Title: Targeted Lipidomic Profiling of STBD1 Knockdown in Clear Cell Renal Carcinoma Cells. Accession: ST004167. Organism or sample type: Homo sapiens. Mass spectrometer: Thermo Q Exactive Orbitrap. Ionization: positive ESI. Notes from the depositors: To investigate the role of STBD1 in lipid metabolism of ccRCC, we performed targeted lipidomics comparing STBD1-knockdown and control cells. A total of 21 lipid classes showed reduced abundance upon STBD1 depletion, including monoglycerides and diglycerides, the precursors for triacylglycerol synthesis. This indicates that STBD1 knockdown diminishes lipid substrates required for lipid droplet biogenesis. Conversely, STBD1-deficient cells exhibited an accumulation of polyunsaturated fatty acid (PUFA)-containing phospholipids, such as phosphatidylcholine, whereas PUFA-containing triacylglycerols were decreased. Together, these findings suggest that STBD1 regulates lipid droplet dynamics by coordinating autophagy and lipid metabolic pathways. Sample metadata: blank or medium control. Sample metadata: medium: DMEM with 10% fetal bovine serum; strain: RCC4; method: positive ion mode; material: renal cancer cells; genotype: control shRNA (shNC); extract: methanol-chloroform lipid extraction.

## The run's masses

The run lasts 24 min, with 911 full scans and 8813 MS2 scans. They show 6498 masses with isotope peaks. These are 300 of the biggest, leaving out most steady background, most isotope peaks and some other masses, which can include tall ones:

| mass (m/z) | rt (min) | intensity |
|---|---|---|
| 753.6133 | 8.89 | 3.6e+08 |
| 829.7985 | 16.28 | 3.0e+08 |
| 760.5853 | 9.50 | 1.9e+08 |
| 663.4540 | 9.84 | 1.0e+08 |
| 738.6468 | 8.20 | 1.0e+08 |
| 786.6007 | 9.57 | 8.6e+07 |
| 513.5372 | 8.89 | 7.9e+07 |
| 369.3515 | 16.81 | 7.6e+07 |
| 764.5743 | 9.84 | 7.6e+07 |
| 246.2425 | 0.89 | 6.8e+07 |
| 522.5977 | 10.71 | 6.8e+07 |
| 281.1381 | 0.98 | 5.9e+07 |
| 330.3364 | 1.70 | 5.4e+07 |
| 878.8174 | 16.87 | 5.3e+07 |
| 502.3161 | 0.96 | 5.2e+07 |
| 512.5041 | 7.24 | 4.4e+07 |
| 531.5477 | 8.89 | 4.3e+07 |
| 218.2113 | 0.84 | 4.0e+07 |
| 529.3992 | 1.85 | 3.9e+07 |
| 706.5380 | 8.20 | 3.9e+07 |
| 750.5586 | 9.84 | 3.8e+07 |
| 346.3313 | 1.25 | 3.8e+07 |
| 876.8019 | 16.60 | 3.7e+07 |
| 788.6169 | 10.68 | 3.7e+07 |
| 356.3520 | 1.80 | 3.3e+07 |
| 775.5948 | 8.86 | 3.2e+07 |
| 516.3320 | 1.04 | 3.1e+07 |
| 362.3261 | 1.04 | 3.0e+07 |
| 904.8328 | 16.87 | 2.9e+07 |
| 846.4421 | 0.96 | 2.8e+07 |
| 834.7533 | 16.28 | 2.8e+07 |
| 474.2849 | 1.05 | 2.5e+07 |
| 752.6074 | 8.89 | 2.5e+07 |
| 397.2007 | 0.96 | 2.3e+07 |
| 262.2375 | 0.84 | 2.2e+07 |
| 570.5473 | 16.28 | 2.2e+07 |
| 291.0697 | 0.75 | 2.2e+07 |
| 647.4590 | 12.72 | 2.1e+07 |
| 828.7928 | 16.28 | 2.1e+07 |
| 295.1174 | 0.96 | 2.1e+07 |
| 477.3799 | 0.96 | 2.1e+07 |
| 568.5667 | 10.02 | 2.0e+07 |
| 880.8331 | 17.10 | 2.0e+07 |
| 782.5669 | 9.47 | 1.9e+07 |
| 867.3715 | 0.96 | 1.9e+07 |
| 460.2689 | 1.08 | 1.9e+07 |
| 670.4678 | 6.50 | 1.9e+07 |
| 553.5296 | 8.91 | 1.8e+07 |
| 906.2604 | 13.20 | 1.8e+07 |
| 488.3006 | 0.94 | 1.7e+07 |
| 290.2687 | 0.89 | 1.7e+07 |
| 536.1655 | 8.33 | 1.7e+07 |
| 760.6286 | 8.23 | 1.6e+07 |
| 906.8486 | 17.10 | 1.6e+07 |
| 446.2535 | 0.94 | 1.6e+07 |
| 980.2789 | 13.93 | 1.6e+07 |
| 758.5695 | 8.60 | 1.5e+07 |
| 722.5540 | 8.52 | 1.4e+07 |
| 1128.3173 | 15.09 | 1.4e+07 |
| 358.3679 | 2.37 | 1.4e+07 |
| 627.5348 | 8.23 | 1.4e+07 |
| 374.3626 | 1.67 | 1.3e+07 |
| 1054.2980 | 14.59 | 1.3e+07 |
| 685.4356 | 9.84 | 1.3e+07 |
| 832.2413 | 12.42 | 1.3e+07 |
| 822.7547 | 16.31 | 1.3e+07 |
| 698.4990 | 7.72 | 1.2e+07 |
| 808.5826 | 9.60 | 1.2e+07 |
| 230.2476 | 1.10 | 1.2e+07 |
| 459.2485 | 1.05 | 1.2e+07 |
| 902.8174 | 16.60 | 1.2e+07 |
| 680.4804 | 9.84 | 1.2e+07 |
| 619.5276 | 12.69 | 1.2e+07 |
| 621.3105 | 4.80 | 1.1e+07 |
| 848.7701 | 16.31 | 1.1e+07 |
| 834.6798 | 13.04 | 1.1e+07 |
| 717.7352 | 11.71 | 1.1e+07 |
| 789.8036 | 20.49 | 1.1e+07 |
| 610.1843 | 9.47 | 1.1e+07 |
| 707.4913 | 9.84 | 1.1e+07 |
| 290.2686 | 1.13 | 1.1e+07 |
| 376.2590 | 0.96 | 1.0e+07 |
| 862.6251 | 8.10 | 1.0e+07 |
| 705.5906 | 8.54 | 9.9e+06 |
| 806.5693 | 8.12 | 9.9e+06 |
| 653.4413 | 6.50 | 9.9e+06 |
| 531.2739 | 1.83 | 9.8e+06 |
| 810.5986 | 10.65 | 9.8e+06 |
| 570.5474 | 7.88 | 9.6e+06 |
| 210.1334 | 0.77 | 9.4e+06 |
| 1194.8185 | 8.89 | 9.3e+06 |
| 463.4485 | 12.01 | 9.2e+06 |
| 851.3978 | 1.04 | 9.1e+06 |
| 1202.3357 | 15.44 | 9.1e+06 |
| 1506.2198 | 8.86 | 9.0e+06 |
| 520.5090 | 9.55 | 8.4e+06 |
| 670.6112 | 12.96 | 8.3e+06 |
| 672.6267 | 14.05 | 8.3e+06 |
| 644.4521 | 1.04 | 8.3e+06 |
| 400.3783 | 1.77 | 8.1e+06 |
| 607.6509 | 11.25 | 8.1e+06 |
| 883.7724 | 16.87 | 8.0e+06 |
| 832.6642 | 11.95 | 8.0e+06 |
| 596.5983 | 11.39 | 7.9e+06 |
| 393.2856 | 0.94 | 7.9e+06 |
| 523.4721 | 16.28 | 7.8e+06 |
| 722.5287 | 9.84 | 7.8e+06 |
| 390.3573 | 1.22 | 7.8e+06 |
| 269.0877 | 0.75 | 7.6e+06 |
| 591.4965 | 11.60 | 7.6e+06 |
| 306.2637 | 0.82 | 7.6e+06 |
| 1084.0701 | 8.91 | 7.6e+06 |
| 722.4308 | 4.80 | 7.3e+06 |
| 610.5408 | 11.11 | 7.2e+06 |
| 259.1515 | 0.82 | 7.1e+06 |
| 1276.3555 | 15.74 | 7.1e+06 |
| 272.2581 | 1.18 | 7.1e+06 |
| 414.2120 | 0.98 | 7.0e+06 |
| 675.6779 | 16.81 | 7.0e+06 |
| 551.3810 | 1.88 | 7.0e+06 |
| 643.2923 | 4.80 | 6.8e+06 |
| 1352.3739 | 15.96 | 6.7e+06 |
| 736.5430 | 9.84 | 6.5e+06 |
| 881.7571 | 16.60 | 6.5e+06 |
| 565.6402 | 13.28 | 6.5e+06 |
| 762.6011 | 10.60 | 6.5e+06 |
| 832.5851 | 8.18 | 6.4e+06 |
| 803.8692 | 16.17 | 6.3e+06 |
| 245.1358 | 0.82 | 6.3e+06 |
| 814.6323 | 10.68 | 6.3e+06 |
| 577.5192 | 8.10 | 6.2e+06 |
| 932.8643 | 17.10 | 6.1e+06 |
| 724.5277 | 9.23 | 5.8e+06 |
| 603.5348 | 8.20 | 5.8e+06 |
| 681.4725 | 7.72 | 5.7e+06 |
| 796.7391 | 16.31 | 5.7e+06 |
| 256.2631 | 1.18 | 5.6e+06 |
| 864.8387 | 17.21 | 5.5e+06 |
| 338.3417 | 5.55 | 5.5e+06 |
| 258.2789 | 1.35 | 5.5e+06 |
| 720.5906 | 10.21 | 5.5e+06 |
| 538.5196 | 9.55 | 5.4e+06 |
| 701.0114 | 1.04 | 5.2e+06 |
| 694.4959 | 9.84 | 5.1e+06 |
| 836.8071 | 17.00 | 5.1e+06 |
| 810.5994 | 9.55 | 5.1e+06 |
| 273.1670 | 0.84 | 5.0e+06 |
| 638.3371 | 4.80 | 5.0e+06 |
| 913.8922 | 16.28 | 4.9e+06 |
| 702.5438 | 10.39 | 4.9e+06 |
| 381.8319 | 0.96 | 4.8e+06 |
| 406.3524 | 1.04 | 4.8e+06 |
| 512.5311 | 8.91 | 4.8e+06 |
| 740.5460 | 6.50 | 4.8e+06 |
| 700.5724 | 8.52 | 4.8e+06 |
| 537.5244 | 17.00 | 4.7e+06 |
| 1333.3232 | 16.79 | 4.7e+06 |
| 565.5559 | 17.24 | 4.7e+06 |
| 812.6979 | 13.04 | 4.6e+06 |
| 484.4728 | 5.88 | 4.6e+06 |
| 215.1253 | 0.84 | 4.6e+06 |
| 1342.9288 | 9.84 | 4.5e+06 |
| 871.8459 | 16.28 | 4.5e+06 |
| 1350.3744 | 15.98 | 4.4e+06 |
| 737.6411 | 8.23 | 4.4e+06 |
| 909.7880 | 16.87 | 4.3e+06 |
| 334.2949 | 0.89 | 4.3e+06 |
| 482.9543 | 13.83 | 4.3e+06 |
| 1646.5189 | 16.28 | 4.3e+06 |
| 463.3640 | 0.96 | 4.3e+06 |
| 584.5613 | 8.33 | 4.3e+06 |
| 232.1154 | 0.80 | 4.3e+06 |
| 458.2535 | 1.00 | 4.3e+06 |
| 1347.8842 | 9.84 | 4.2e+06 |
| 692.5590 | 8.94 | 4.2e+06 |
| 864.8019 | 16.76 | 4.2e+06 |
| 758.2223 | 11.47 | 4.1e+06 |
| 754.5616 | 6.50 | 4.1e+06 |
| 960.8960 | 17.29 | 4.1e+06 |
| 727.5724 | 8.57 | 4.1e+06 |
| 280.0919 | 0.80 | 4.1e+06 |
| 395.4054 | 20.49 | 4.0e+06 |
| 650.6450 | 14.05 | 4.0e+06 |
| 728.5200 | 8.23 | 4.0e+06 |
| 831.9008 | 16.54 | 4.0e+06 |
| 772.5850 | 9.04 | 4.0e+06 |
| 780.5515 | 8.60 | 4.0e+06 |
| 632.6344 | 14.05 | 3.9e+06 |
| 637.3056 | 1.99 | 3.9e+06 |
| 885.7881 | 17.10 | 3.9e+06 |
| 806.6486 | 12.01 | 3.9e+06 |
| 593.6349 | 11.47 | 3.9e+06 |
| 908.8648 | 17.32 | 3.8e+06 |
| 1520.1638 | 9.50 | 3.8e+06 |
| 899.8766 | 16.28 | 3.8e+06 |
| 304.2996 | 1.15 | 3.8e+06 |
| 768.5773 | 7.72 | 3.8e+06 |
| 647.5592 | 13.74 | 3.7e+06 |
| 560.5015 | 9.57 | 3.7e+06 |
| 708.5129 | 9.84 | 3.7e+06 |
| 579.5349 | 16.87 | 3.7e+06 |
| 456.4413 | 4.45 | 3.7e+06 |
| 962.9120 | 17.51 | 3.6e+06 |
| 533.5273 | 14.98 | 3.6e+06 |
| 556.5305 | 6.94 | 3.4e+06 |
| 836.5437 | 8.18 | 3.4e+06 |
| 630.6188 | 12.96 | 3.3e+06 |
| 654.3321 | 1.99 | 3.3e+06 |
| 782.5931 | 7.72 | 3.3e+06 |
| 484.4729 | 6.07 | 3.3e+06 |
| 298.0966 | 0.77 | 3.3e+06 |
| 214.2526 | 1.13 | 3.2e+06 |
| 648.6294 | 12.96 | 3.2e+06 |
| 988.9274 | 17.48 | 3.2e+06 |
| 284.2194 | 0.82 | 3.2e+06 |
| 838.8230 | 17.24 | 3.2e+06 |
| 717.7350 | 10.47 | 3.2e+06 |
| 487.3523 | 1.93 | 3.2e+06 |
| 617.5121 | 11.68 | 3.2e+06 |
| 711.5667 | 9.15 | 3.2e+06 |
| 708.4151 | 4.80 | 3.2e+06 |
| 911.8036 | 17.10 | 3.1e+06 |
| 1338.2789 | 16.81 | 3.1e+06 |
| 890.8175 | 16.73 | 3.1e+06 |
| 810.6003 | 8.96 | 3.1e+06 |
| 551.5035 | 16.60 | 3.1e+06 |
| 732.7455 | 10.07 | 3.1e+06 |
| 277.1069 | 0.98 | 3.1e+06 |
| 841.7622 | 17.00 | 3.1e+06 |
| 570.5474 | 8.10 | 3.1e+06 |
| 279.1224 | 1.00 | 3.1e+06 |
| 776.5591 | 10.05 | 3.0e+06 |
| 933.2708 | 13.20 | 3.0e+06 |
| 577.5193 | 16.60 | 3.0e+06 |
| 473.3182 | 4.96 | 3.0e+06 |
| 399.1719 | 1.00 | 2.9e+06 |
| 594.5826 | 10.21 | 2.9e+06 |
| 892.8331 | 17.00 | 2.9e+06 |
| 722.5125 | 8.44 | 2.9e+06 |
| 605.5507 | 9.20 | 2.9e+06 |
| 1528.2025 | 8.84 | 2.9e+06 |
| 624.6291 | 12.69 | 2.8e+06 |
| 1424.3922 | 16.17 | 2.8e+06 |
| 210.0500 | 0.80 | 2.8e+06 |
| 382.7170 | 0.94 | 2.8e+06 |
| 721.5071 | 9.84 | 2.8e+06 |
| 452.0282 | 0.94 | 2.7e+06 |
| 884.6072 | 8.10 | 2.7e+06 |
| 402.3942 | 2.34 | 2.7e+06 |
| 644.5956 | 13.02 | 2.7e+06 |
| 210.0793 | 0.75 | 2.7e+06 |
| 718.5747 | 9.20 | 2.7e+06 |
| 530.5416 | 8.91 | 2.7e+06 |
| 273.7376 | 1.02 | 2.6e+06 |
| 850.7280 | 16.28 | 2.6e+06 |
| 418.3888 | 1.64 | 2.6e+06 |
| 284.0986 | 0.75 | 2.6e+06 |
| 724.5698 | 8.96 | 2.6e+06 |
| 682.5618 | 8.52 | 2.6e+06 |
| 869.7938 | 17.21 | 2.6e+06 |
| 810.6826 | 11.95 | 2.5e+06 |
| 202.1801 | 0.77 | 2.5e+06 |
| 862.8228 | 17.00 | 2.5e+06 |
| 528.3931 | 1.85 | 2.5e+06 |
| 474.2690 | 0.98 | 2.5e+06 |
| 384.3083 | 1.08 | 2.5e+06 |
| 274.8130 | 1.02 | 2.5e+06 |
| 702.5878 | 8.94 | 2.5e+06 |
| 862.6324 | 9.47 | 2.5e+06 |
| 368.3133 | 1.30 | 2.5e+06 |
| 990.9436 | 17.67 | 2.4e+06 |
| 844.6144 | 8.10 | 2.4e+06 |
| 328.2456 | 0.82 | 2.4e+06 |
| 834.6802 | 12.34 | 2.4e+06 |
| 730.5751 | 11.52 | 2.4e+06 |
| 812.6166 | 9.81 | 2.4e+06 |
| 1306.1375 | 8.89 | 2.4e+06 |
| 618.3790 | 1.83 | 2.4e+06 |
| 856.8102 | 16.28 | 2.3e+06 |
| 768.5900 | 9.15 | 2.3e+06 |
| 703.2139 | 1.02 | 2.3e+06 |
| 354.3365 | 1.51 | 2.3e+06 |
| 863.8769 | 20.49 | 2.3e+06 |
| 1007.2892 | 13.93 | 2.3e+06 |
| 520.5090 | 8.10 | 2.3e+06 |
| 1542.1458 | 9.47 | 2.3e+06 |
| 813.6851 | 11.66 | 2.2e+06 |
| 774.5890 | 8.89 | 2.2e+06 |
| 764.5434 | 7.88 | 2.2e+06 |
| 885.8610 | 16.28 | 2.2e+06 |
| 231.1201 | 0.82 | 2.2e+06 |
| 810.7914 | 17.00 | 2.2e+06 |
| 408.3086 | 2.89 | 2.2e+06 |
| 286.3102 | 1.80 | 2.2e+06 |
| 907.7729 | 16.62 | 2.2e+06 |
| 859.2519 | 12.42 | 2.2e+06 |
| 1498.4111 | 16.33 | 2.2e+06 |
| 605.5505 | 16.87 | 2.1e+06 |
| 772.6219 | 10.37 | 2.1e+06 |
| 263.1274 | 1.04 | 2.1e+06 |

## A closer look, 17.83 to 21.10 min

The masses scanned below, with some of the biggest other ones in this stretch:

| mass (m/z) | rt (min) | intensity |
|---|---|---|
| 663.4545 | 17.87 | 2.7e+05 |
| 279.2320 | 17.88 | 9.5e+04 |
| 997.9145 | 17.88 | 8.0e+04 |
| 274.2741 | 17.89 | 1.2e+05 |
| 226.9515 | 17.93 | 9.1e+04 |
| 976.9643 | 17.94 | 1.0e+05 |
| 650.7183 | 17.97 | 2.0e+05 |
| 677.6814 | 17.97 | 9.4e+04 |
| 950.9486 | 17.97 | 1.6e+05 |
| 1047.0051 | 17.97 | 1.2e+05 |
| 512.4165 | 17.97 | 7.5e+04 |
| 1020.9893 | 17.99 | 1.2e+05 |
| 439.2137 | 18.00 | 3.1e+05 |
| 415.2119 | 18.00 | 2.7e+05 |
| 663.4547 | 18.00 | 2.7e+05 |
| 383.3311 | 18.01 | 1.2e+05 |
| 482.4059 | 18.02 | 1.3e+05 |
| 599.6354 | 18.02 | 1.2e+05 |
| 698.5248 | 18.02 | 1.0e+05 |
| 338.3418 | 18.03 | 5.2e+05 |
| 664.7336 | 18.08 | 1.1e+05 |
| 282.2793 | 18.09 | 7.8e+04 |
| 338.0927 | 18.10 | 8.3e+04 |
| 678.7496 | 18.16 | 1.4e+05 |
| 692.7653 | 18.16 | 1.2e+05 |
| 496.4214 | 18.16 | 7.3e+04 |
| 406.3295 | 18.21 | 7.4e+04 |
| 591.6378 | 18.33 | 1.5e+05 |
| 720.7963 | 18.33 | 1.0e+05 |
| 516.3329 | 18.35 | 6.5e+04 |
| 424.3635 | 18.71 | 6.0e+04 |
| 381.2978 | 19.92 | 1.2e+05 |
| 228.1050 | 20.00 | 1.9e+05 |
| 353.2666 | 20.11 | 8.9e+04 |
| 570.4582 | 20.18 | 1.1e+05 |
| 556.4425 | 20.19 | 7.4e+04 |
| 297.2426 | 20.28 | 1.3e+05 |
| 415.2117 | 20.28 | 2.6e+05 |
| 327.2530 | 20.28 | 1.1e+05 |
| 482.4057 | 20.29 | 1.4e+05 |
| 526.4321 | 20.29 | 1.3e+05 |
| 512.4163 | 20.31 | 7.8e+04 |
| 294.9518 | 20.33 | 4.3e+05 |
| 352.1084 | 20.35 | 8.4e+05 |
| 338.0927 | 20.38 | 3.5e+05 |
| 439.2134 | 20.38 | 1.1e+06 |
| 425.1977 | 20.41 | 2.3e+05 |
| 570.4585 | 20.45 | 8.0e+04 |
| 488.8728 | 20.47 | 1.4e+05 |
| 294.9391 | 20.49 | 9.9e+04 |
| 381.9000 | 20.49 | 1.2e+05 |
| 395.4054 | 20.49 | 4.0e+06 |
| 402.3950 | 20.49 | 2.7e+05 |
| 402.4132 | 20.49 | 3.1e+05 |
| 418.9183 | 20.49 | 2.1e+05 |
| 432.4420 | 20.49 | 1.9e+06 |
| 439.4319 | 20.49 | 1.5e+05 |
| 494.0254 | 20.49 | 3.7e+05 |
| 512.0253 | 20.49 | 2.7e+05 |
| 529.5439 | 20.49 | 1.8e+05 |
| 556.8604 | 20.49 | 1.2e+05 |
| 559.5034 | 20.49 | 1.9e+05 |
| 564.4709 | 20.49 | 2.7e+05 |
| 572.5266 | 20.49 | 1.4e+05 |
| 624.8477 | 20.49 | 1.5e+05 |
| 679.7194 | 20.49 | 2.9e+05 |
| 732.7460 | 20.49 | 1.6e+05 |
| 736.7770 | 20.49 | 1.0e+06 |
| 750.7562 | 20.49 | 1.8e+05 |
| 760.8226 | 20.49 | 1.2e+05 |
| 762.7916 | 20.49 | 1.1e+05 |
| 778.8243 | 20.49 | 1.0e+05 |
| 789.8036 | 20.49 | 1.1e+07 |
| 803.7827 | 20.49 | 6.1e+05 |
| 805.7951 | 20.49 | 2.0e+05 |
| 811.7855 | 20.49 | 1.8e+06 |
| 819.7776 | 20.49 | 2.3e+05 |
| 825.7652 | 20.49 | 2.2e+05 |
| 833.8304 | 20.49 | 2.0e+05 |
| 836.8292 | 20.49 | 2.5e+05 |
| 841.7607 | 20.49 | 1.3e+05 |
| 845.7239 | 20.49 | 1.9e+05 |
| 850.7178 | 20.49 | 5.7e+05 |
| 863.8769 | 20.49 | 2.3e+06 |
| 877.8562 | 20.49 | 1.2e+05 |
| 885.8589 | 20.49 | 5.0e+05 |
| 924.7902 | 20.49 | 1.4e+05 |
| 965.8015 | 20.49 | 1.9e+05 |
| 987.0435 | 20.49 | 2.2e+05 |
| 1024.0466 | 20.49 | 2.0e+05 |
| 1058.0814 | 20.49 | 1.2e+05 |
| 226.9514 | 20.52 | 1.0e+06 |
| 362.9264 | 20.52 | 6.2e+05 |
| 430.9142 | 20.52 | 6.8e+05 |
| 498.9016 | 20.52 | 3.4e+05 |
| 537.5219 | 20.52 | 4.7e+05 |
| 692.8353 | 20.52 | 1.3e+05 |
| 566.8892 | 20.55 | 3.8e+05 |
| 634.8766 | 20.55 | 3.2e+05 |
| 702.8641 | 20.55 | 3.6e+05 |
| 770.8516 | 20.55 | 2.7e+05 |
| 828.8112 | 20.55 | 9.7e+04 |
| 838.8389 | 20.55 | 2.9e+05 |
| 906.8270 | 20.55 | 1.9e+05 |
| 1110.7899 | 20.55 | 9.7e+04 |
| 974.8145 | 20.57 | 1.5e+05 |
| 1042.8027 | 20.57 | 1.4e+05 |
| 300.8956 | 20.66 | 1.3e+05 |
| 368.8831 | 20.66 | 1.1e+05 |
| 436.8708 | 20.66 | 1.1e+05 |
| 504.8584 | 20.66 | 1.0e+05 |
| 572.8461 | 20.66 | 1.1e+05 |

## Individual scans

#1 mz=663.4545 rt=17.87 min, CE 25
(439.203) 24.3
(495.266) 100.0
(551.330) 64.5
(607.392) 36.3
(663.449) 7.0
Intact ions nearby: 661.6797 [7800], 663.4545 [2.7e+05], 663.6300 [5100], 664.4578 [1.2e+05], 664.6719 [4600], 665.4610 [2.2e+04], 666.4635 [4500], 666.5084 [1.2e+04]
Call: C42H63O4P, seen as [M+H]+. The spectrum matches Tris(2,4-di-tert-butylphenyl)phosphate, CC(C)(C)c1ccc(OP(=O)(Oc2ccc(C(C)(C)C)cc2C(C)(C)C)Oc2ccc(C(C)(C)C)cc2C(C)(C)C)c(C(C)(C)C)c1 (MSI level 2). Belongs to Organic phosphoric acids and derivatives.
Fragment ions: 551.330 C34H48O4P+

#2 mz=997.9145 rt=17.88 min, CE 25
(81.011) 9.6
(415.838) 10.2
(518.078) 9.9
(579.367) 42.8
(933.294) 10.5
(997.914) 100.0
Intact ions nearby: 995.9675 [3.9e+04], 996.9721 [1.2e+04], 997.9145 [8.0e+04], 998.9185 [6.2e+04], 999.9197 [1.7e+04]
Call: Ion formula C63H122NaO6+; adduct and structure open. This scan alone may not settle the call.

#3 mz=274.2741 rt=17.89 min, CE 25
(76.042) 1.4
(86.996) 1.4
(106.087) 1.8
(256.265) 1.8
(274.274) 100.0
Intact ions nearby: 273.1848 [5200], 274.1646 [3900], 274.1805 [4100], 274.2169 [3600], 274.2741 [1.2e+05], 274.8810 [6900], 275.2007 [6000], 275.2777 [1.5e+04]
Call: Ion formula C16H36NO2+; adduct and structure open. Estimated probability 1.00.
Fragment ions: 106.087 C4H12NO2+; 256.265 C16H34NO+ loss of H2O; 274.274 C16H36NO2+ (precursor)

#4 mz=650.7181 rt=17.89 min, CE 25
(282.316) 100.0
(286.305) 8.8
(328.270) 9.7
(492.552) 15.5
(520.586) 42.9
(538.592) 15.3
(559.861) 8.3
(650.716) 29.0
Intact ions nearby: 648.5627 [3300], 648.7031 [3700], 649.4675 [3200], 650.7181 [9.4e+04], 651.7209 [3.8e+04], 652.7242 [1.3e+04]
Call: Ion formula C44H92NO+; adduct and structure open. Estimated probability 0.94. Class: Organonitrogen compounds.
Fragment ions: 282.316 C19H40N+; 492.552 C34H70N+; 520.586 C36H74N+; 650.716 C44H92NO+ (precursor)

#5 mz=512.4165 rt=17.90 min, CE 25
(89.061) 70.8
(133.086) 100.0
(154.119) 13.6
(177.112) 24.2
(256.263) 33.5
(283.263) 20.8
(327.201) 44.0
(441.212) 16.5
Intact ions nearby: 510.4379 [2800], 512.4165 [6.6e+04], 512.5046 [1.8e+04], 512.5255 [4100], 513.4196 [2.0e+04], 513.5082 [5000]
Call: Ion formula probably C26H58NO8+. The call may need more than this one scan. Estimated probability 0.76.
Chance of each structure for C26H54O8 [M+NH4]+: Dodecylheptaglycol, CCCCCCCCCCCCOCCOCCOCCOCCOCCOCCOCCO 0.44; other 0.56
Fragment ions: 89.061 C4H9O2+; 133.086 C6H13O3+; 177.112 C8H17O4+

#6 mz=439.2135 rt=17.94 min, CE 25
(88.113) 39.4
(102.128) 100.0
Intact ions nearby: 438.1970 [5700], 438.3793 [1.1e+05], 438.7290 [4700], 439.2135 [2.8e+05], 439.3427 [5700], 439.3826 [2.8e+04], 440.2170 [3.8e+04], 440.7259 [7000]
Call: Low-mass fragments fit 102.128 C6H16N+, 88.113 C5H14N+. Candidate ion formulas, none certain: C27H27N4O2+ 0.44. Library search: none.

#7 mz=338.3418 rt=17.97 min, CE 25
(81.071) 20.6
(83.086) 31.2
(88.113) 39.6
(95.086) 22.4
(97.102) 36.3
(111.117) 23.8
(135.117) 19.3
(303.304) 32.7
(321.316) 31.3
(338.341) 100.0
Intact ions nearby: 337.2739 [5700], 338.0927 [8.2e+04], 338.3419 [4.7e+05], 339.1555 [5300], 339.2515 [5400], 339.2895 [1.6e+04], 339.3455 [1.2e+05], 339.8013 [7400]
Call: Losses from the precursor: NH3 to 321.316. Low-mass fragments fit 135.117 C10H15+, 111.117 C8H15+, 97.102 C7H13+, 95.086 C7H11+, 88.113 C5H14N+, 83.086 C6H11+, 81.071 C6H9+. Formula: undetermined. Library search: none.

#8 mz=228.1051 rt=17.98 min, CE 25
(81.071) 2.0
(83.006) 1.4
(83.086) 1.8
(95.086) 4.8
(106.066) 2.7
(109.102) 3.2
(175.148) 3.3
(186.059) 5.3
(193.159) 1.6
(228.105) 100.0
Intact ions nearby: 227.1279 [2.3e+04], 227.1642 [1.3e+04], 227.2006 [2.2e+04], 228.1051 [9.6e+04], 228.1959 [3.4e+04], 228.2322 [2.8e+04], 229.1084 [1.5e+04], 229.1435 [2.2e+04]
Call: Losses from the precursor: C3H6 to 186.059. Low-mass fragments fit 109.102 C8H13+, 106.066 C7H8N+, 95.086 C7H11+, 83.086 C6H11+, 81.071 C6H9+. Formula: undetermined. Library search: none.

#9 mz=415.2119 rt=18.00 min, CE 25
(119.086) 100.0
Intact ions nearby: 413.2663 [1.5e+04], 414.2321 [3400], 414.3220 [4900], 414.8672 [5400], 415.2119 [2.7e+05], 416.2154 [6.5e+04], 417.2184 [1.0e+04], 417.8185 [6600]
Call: Ion formula probably C24H31O6+. Estimated probability 0.86.
Chance of each structure: Schizandrin, COc1cc2c(c(OC)c1OC)-c1c(cc(OC)c(OC)c1OC)CC(C)(O)C(C)C2 as [M+H-H2O]+ 0.30; CCc1ccc(C2OC3COC(c4ccc(CC)cc4)OC3C(C(O)CO)O2)cc1 as [M+H]+ 0.04; other 0.66
Fragment ions: 119.086 C9H11+

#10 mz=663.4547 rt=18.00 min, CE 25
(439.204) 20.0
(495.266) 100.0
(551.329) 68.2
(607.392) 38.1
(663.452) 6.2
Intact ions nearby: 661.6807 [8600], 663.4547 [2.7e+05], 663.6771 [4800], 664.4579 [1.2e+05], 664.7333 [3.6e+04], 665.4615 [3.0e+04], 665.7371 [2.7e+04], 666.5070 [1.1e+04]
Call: Likely Tris(2,4-di-tert-butylphenyl)phosphate, CC(C)(C)c1ccc(OP(=O)(Oc2ccc(C(C)(C)C)cc2C(C)(C)C)Oc2ccc(C(C)(C)C)cc2C(C)(C)C)c(C(C)(C)C)c1 (C42H63O4P, [M+H]+).

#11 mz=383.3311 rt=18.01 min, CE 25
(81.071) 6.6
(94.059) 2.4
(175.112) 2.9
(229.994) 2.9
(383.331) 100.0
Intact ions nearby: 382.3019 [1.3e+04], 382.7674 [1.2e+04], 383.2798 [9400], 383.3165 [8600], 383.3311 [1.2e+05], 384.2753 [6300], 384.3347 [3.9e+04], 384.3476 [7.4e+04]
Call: Ion formula probably C27H43O+. This scan alone may not settle the call.

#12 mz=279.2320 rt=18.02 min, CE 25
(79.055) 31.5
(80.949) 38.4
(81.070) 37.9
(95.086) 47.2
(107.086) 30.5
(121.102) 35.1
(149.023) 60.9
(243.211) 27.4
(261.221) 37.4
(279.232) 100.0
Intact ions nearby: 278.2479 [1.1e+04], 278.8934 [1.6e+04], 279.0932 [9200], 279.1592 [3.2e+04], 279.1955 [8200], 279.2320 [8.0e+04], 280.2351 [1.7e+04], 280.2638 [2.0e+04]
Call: Ion formula C18H31O2+; adduct and structure open. Estimated probability 1.00.
Fragment ions: 79.055 C6H7+; 81.070 C6H9+; 95.086 C7H11+; 107.086 C8H11+; 121.102 C9H13+; 279.232 C18H31O2+ (precursor)

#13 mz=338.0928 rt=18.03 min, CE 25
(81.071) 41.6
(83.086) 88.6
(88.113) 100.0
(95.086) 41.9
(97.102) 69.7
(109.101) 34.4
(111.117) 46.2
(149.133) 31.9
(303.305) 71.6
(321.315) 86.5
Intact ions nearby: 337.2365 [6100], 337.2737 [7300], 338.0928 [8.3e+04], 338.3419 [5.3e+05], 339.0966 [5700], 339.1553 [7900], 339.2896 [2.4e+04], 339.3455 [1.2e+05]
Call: Low-mass fragments fit 111.117 C8H15+, 109.101 C8H13+, 97.102 C7H13+, 95.086 C7H11+, 88.113 C5H14N+, 83.086 C6H11+, 81.071 C6H9+. Formula: undetermined. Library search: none. The spectrum may be mixed.

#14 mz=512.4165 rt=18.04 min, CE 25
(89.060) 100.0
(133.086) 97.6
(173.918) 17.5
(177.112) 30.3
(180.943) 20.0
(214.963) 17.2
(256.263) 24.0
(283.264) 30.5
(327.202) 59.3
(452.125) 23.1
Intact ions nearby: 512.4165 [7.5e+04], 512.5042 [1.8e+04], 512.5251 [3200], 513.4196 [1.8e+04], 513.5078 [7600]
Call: Ion formula probably C26H58NO8+. The call may need more than this one scan. Estimated probability 0.80.
Chance of each structure for C26H54O8 [M+NH4]+: Dodecylheptaglycol, CCCCCCCCCCCCOCCOCCOCCOCCOCCOCCOCCO 0.44; other 0.56
Fragment ions: 89.060 C4H9O2+; 133.086 C6H13O3+; 327.202 C14H31O8+

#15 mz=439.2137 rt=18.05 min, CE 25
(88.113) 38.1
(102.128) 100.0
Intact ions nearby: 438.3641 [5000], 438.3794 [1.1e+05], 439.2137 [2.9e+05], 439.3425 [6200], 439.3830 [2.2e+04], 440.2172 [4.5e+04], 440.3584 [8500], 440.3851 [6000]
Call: Low-mass fragments fit 102.128 C6H16N+, 88.113 C5H14N+. Formula: undetermined. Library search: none.

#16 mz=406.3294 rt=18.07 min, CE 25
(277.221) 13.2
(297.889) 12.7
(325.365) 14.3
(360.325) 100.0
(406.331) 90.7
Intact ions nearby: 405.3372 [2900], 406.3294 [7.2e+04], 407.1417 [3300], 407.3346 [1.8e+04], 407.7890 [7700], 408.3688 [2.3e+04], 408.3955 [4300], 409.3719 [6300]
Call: Ion formula probably C23H45NNaO3+. Estimated probability 0.87.
Chance of each structure for C23H45NO3 [M+Na]+: 11-(dodecanoylamino)undecanoic acid, CCCCCCCCCCCC(=O)NCCCCCCCCCCC(=O)O 0.07; Serinolamide A, CCCCCCCCCCCCCC=CCCC(=O)N(C)C(CO)COC 0.04; other 0.89
Fragment ions: 360.325 C22H43NNaO+ loss of CH2O2; 406.331 C23H45NNaO3+ (precursor)

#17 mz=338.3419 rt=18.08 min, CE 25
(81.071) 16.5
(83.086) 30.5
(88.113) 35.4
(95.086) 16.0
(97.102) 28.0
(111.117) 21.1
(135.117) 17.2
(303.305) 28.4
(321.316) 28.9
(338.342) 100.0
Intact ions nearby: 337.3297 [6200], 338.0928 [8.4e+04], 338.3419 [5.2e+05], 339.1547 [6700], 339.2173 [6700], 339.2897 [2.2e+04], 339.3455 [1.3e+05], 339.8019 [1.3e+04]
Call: C22H44NO+; most likely C22H43NO as [M+H]+. No structure assigned. Estimated probability 0.95. Class: Fatty Acyls.
Fragment ions: 81.071 C6H9+; 83.086 C6H11+; 88.113 C5H14N+; 95.086 C7H11+; 97.102 C7H13+; 111.117 C8H15+; 135.117 C10H15+; 303.305 C22H39+ loss of H2O + NH3; 338.342 C22H44NO+ (precursor)

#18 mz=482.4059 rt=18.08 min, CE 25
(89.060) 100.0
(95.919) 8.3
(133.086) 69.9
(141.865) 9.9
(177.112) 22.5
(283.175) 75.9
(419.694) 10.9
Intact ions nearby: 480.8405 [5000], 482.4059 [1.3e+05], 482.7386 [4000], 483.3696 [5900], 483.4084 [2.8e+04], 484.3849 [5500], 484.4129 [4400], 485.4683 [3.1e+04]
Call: C25H56NO7+; most likely C25H52O7 as [M+NH4]+. No structure assigned. Estimated probability 0.84. Class: Organooxygen compounds. This scan alone may not settle the call.
Chance of each structure for C25H52O7 [M+NH4]+: CCCCCCCCCCCCCOCCOCCOCCOCCOCCOCCO 0.22; CCCCCCCCCCCC(C)OCCOCCOCCOCCOCCOCCO (in silico) 0.06; other 0.72

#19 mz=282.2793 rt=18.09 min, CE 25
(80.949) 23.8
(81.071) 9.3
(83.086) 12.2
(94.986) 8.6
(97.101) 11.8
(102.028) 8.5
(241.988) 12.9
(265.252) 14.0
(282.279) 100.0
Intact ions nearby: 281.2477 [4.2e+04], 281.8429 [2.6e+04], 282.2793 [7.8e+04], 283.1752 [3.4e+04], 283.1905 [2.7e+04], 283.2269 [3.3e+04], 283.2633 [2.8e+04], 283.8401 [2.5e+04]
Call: Ion formula probably C18H36NO+.

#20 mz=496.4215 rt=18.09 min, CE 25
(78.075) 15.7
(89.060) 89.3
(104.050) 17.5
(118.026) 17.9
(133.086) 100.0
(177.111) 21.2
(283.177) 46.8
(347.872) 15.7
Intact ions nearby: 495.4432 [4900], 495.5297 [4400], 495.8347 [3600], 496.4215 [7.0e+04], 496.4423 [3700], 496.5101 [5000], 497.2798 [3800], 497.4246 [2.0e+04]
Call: C26H58NO7+; most likely C26H54O7 as [M+NH4]+. No structure assigned. Estimated probability 0.89.
Fragment ions: 283.177 C12H27O7+

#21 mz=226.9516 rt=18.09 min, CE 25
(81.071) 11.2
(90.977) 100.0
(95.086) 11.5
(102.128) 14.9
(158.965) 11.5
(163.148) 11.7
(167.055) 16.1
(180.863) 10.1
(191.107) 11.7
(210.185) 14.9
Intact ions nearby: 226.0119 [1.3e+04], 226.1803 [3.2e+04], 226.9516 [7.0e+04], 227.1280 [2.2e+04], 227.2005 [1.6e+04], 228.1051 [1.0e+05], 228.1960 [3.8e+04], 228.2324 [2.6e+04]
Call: Formula: undetermined. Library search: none. The spectrum may be mixed.

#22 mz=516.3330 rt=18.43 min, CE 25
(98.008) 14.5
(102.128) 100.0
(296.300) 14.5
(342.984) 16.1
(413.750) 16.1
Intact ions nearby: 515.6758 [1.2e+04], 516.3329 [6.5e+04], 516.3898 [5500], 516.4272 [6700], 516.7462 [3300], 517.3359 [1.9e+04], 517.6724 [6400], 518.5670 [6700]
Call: Low-mass fragments fit 102.128 C6H16N+. Candidate ion formulas, none certain: C30H46NO6+ 0.15. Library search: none.

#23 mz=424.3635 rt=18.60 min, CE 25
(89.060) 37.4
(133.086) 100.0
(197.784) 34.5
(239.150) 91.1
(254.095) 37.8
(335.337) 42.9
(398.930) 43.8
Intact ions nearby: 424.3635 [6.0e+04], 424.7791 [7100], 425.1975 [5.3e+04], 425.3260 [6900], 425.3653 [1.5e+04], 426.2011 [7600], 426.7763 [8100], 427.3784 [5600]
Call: Tentatively Laureth-5, CCCCCCCCCCCCOCCOCCOCCOCCOCCO or a related isomer (C22H46O6, [M+NH4]+). Estimated probability 0.51.
Fragment ions: 239.150 C10H23O6+

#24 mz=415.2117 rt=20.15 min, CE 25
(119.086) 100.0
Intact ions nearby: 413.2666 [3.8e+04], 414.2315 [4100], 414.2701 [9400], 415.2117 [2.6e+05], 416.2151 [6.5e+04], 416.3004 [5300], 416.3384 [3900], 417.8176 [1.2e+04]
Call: Ion formula C24H31O6+; adduct and structure open. Estimated probability 0.90.
Chance of each structure for C24H30O6 [M+H]+: CCc1ccc(C2OC3COC(c4ccc(CC)cc4)OC3C(C(O)CO)O2)cc1 0.09; Dimethyldibenzylidene sorbitol, Cc1ccc(C2OC3COC(c4ccc(C)c(C)c4)OC3C(C(O)CO)O2)cc1C 0.06; other 0.85
Fragment ions: 119.086 C9H11+

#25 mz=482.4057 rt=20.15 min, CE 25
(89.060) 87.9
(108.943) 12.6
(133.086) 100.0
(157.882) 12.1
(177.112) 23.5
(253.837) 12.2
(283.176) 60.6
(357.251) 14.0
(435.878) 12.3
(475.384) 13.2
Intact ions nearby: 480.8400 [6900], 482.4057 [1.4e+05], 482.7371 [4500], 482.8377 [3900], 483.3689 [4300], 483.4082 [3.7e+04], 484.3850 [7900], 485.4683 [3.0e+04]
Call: C25H56NO7+; most likely C25H52O7 as [M+NH4]+. No structure assigned. Estimated probability 0.91. Class: Organooxygen compounds.
Chance of each structure for C25H52O7 [M+NH4]+: CCCCCCCCCCCCCOCCOCCOCCOCCOCCOCCO 0.28; CCCCCCCCCCCC(C)OCCOCCOCCOCCOCCOCCO (in silico) 0.06; other 0.66
Fragment ions: 283.176 C12H27O7+

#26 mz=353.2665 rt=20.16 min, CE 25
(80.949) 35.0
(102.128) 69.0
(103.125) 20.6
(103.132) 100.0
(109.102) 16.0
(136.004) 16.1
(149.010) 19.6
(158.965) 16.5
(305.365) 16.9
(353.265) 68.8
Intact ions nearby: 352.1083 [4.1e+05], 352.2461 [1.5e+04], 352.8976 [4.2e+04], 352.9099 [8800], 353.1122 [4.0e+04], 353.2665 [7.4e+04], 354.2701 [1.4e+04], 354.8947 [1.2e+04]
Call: Low-mass fragments fit 109.102 C8H13+, 102.128 C6H16N+. Formula: undetermined. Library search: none. The spectrum may be mixed.

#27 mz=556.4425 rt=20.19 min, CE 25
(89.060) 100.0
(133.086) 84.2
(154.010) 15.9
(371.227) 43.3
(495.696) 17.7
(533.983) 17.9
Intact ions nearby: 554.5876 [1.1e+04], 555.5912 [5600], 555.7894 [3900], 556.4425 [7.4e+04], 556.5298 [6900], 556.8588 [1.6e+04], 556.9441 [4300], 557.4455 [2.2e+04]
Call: C28H62NO9+; most likely C28H58O9 as [M+NH4]+. No structure assigned. Estimated probability 0.94. Class: Organooxygen compounds.
Chance of each structure for C28H58O9 [M+NH4]+: Octaethylene glycol monododecyl ether, CCCCCCCCCCCCOCCOCCOCCOCCOCCOCCOCCOCCO 0.51; other 0.49
Fragment ions: 89.060 C4H9O2+; 133.086 C6H13O3+

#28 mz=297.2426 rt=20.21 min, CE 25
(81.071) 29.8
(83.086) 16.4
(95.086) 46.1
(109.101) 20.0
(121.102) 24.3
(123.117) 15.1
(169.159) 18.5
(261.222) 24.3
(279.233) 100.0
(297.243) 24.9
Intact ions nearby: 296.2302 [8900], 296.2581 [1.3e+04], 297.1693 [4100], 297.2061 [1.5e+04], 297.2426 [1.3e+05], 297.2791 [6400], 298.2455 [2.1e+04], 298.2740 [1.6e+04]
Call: Ion formula C18H33O3+; adduct and structure open. Estimated probability 1.00.
Fragment ions: 81.071 C6H9+; 83.086 C6H11+; 95.086 C7H11+; 109.101 C8H13+; 121.102 C9H13+; 123.117 C9H15+; 169.159 C11H21O+; 279.233 C18H31O2+ loss of H2O; 297.243 C18H33O3+ (precursor)

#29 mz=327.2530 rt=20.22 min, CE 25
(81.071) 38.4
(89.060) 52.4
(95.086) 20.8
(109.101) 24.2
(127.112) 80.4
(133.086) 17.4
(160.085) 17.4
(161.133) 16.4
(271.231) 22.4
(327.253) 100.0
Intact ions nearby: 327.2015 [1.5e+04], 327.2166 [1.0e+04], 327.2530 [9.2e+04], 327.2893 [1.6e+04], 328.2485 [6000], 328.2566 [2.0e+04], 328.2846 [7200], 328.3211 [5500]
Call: Ion formula C19H35O4+; adduct and structure open. Estimated probability 1.00.
Fragment ions: 81.071 C6H9+; 95.086 C7H11+; 109.101 C8H13+; 127.112 C8H15O+; 161.133 C12H17+; 327.253 C19H35O4+ (precursor)

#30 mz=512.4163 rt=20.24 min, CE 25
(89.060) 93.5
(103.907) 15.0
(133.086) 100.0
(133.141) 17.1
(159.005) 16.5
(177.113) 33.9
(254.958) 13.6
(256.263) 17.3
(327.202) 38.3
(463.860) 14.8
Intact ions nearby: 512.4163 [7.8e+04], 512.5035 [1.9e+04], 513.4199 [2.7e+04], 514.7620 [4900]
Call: C26H58NO8+; most likely C26H54O8 as [M+NH4]+. No structure assigned. Estimated probability 0.93. Class: Organooxygen compounds.
Fragment ions: 89.060 C4H9O2+; 133.086 C6H13O3+; 177.113 C8H17O4+

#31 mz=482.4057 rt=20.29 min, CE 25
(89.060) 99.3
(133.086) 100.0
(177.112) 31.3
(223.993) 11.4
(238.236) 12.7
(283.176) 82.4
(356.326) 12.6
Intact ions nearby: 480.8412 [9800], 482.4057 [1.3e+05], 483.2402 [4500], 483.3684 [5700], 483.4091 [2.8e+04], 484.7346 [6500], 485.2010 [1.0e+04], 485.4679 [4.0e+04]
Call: C25H56NO7+; most likely C25H52O7 as [M+NH4]+. No structure assigned. Estimated probability 0.92. Class: Organooxygen compounds.
Chance of each structure for C25H52O7 [M+NH4]+: CCCCCCCCCCCCCOCCOCCOCCOCCOCCOCCO 0.28; CCCCCCCCCCCC(C)OCCOCCOCCOCCOCCOCCO (in silico) 0.06; other 0.66
Fragment ions: 283.176 C12H27O7+

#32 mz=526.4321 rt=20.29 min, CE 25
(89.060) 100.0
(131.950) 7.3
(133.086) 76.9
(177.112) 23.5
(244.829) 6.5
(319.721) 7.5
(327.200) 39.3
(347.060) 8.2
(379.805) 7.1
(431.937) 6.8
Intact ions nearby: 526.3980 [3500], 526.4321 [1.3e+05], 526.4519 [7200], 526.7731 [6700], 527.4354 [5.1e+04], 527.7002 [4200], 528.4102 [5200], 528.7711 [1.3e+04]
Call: C27H60NO8+; most likely C27H56O8 as [M+NH4]+. No structure assigned. Estimated probability 0.97. Class: Organooxygen compounds.
Chance of each structure for C27H56O8 [M+NH4]+: CCCCCCCCCCCCCOCCOCCOCCOCCOCCOCCOCCO 0.19; CCCCCCCCCCCC(C)OCCOCCOCCOCCOCCOCCOCCO (in silico) 0.10; other 0.71

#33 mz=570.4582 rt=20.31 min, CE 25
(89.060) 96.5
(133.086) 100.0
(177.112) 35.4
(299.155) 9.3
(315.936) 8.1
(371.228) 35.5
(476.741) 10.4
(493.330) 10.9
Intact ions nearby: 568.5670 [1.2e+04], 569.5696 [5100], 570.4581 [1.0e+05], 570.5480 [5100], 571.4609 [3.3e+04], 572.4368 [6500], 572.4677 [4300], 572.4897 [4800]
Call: C29H64NO9+; most likely C29H60O9 as [M+NH4]+. No structure assigned. Estimated probability 0.94. Class: Organooxygen compounds.
Chance of each structure for C29H60O9 [M+NH4]+: CCCCCCCCCCCC(C)OCCOCCOCCOCCOCCOCCOCCOCCO 0.26; CCCCCCCCCCCCCOCCOCCOCCOCCOCCOCCOCCOCCO 0.14; CCCCCCCCCCC(CC)OCCOCCOCCOCCOCCOCCOCCOCCO (in silico) 0.04; CCCCCCC(CCCCCC)OCCOCCOCCOCCOCCOCCOCCOCCO (in silico) 0.03; other 0.53
Fragment ions: 89.060 C4H9O2+; 133.086 C6H13O3+; 177.112 C8H17O4+

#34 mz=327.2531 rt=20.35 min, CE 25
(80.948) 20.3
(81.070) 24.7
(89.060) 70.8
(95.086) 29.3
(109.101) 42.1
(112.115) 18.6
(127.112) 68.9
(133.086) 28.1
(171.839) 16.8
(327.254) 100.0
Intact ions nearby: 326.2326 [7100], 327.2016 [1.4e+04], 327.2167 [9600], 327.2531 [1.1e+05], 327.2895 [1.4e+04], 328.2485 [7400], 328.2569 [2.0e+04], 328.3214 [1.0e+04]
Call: Ion formula C19H35O4+; adduct and structure open. Estimated probability 1.00.
Fragment ions: 81.070 C6H9+; 95.086 C7H11+; 109.101 C8H13+; 127.112 C8H15O+; 327.254 C19H35O4+ (precursor)

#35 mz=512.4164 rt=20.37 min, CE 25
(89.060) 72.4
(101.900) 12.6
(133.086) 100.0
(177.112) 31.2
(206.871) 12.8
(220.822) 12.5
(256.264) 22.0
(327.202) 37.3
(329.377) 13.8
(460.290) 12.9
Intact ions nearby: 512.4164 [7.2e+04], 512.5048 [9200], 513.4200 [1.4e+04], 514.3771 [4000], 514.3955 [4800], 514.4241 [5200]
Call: C26H58NO8+; most likely C26H54O8 as [M+NH4]+. No structure assigned. Estimated probability 0.93. Class: Organooxygen compounds.
Fragment ions: 89.060 C4H9O2+; 133.086 C6H13O3+; 177.112 C8H17O4+

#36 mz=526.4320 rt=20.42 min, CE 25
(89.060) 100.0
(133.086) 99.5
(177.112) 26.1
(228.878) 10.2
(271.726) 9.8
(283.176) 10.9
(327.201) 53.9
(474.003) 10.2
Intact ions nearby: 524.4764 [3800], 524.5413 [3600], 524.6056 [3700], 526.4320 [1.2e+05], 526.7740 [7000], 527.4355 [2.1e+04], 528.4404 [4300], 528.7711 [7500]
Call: C27H60NO8+; most likely C27H56O8 as [M+NH4]+. No structure assigned. Estimated probability 0.98. Class: Organooxygen compounds.
Chance of each structure for C27H56O8 [M+NH4]+: CCCCCCCCCCCCCOCCOCCOCCOCCOCCOCCOCCO 0.19; CCCCCCCCCCCC(C)OCCOCCOCCOCCOCCOCCOCCO (in silico) 0.10; other 0.71
Fragment ions: 283.176 C12H27O7+

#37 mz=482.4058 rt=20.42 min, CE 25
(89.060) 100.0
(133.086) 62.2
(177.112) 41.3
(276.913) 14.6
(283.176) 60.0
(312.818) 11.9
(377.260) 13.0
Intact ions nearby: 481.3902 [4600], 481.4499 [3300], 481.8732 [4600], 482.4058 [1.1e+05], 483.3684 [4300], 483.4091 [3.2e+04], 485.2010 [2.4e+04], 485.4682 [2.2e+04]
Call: C25H56NO7+; most likely C25H52O7 as [M+NH4]+. No structure assigned. Estimated probability 0.92. Class: Organooxygen compounds.
Chance of each structure for C25H52O7 [M+NH4]+: CCCCCCCCCCCCCOCCOCCOCCOCCOCCOCCO 0.28; CCCCCCCCCCCC(C)OCCOCCOCCOCCOCCOCCO (in silico) 0.06; other 0.66
Fragment ions: 283.176 C12H27O7+

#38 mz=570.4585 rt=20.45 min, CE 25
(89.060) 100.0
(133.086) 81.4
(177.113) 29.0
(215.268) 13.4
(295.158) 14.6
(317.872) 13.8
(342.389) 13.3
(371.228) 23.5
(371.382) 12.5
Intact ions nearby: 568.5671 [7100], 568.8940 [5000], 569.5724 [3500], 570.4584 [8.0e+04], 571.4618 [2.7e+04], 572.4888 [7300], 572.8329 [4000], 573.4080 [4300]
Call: C29H64NO9+; most likely C29H60O9 as [M+NH4]+. No structure assigned. Estimated probability 0.93. Class: Organooxygen compounds.
Chance of each structure for C29H60O9 [M+NH4]+: CCCCCCCCCCCC(C)OCCOCCOCCOCCOCCOCCOCCOCCO 0.26; CCCCCCCCCCCCCOCCOCCOCCOCCOCCOCCOCCOCCO 0.14; CCCCCCCCCCC(CC)OCCOCCOCCOCCOCCOCCOCCOCCO (in silico) 0.04; CCCCCCC(CCCCCC)OCCOCCOCCOCCOCCOCCOCCOCCO (in silico) 0.03; other 0.53
Fragment ions: 89.060 C4H9O2+; 133.086 C6H13O3+; 177.113 C8H17O4+

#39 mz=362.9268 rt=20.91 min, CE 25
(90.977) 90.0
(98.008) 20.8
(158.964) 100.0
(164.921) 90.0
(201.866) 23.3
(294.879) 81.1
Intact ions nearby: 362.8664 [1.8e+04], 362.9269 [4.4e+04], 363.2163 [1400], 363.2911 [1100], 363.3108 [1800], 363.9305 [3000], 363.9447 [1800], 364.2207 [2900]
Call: Likely salt cluster ion. Estimated probability 0.80.

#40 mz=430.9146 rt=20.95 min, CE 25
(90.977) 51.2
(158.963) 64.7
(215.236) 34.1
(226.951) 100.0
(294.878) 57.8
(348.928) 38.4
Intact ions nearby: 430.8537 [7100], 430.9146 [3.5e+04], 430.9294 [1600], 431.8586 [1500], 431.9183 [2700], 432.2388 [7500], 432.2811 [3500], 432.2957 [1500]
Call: Likely salt cluster ion. Estimated probability 0.80.

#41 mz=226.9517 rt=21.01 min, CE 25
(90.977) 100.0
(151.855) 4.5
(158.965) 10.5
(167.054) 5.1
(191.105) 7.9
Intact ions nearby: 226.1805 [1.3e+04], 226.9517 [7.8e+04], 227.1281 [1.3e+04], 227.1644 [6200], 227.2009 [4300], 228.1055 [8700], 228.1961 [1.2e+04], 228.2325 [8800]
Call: Likely salt cluster ion. Estimated probability 0.97.

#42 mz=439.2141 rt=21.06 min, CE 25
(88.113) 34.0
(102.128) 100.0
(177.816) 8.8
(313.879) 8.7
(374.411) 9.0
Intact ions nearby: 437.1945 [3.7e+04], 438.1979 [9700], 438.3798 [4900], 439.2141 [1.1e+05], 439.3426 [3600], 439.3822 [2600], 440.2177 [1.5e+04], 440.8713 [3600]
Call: Low-mass fragments fit 102.128 C6H16N+, 88.113 C5H14N+. Formula: undetermined. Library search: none.

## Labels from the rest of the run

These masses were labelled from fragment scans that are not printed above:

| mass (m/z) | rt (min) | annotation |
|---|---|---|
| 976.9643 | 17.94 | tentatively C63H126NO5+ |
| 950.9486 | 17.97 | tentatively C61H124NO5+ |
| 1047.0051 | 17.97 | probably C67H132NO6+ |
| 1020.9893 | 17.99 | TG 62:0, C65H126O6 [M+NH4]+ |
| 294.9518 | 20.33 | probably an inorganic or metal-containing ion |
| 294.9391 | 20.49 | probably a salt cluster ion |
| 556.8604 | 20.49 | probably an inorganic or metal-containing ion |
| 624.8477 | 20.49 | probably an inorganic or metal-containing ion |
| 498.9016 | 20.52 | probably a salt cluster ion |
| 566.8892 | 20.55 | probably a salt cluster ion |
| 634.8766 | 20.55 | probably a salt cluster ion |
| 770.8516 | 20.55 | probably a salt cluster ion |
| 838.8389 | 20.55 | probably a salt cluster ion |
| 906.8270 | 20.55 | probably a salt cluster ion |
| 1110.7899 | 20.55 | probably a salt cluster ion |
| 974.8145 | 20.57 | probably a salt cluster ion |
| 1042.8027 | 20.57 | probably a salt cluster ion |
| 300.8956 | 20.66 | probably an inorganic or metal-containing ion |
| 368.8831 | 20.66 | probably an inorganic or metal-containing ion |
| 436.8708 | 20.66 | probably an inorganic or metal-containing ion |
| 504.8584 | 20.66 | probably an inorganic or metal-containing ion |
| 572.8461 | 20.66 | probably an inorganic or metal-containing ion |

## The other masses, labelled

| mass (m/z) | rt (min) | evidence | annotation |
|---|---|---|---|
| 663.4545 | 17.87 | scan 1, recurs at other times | putatively Tris(2,4-di-tert-butylphenyl)phosphate, C42H63O4P [M+H]+, usually a lab contaminant (perhaps background, or a peak's tail) |
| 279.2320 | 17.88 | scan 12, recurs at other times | C18H31O2+ (perhaps background, or a peak's tail) |
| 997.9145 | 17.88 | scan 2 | probably C63H122NaO6+ |
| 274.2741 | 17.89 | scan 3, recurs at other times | C16H36NO2+ (perhaps background, or a peak's tail) |
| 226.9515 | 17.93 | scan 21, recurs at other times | unlabelled (perhaps background, or a peak's tail) |
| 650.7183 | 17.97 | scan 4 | C44H92NO+ |
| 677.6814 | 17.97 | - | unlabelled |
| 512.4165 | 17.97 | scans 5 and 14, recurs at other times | tentatively C26H58NO8+ (perhaps background, or a peak's tail) |
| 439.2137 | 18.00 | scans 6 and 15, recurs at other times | unlabelled (perhaps background, or a peak's tail) |
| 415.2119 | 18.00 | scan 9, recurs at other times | tentatively C24H31O6+ (perhaps background, or a peak's tail) |
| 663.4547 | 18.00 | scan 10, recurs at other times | likely Tris(2,4-di-tert-butylphenyl)phosphate, C42H63O4P [M+H]+, usually a lab contaminant (perhaps background, or a peak's tail) |
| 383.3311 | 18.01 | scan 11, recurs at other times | tentatively C27H43O+ (perhaps background, or a peak's tail) |
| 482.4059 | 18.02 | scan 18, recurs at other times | probably C25H52O7 [M+NH4]+ (perhaps background, or a peak's tail) |
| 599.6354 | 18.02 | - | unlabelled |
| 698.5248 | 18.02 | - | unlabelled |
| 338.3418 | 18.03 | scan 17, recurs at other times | probably C22H43NO [M+H]+ (perhaps background, or a peak's tail) |
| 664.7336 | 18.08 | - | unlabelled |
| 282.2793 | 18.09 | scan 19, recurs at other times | tentatively C18H36NO+ (perhaps background, or a peak's tail) |
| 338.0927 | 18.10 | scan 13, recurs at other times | unlabelled (perhaps background, or a peak's tail) |
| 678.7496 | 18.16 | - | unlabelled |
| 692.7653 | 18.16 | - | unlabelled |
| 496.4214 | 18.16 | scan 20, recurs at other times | probably C26H54O7 [M+NH4]+ (perhaps background, or a peak's tail) |
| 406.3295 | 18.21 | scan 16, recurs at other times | tentatively C23H45NNaO3+ (perhaps background, or a peak's tail) |
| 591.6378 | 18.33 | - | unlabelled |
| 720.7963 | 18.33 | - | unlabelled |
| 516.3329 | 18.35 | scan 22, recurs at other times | unlabelled (perhaps background, or a peak's tail) |
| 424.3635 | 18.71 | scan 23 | tentatively Laureth-5 or an isomer, C22H46O6 [M+NH4]+, usually a lab contaminant |
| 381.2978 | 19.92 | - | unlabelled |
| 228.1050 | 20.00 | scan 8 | unlabelled |
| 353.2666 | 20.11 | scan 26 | unlabelled |
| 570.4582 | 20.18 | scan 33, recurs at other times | probably C29H60O9 [M+NH4]+ (perhaps background, or a peak's tail) |
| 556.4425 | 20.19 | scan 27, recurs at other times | probably C28H58O9 [M+NH4]+ (perhaps background, or a peak's tail) |
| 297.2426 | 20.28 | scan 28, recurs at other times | C18H33O3+ (perhaps background, or a peak's tail) |
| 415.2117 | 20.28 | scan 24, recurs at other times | C24H31O6+ (perhaps background, or a peak's tail) |
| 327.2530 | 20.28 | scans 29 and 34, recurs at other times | C19H35O4+ (perhaps background, or a peak's tail) |
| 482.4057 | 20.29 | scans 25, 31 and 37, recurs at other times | probably C25H52O7 [M+NH4]+ (perhaps background, or a peak's tail) |
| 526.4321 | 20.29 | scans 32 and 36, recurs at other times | probably C27H56O8 [M+NH4]+ (perhaps background, or a peak's tail) |
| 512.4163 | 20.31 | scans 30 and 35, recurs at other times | probably C26H54O8 [M+NH4]+ (perhaps background, or a peak's tail) |
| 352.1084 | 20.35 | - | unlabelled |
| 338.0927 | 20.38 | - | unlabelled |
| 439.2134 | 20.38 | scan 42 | unlabelled |
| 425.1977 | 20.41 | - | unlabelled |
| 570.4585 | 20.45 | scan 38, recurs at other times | probably C29H60O9 [M+NH4]+ (perhaps background, or a peak's tail) |
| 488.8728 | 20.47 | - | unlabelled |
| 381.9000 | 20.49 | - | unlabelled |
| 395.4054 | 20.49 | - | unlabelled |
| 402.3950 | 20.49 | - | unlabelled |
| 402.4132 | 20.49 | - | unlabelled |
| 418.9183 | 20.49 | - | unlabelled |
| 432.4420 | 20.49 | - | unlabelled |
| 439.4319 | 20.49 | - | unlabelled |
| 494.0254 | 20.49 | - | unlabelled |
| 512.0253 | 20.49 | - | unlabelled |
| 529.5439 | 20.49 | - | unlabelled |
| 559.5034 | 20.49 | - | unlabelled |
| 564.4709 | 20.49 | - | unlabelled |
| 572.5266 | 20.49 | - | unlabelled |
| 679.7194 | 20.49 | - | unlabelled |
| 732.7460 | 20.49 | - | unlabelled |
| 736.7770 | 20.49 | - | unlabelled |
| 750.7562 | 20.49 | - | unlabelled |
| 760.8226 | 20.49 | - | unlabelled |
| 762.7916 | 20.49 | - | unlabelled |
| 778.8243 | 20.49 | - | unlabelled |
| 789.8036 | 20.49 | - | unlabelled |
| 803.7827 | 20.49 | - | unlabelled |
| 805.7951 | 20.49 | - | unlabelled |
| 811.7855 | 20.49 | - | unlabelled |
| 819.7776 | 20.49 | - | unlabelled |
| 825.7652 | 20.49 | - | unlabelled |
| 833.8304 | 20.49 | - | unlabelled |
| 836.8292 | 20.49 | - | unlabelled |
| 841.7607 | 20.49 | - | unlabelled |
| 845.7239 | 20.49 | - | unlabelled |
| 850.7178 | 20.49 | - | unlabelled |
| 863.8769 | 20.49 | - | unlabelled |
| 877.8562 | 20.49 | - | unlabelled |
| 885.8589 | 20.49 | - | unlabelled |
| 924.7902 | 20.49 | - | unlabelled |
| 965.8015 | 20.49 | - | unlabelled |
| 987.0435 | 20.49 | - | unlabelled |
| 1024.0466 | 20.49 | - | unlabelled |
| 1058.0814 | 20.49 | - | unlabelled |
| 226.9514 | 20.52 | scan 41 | probably a salt cluster ion |
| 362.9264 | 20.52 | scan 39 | probably a salt cluster ion |
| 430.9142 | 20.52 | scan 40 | probably a salt cluster ion |
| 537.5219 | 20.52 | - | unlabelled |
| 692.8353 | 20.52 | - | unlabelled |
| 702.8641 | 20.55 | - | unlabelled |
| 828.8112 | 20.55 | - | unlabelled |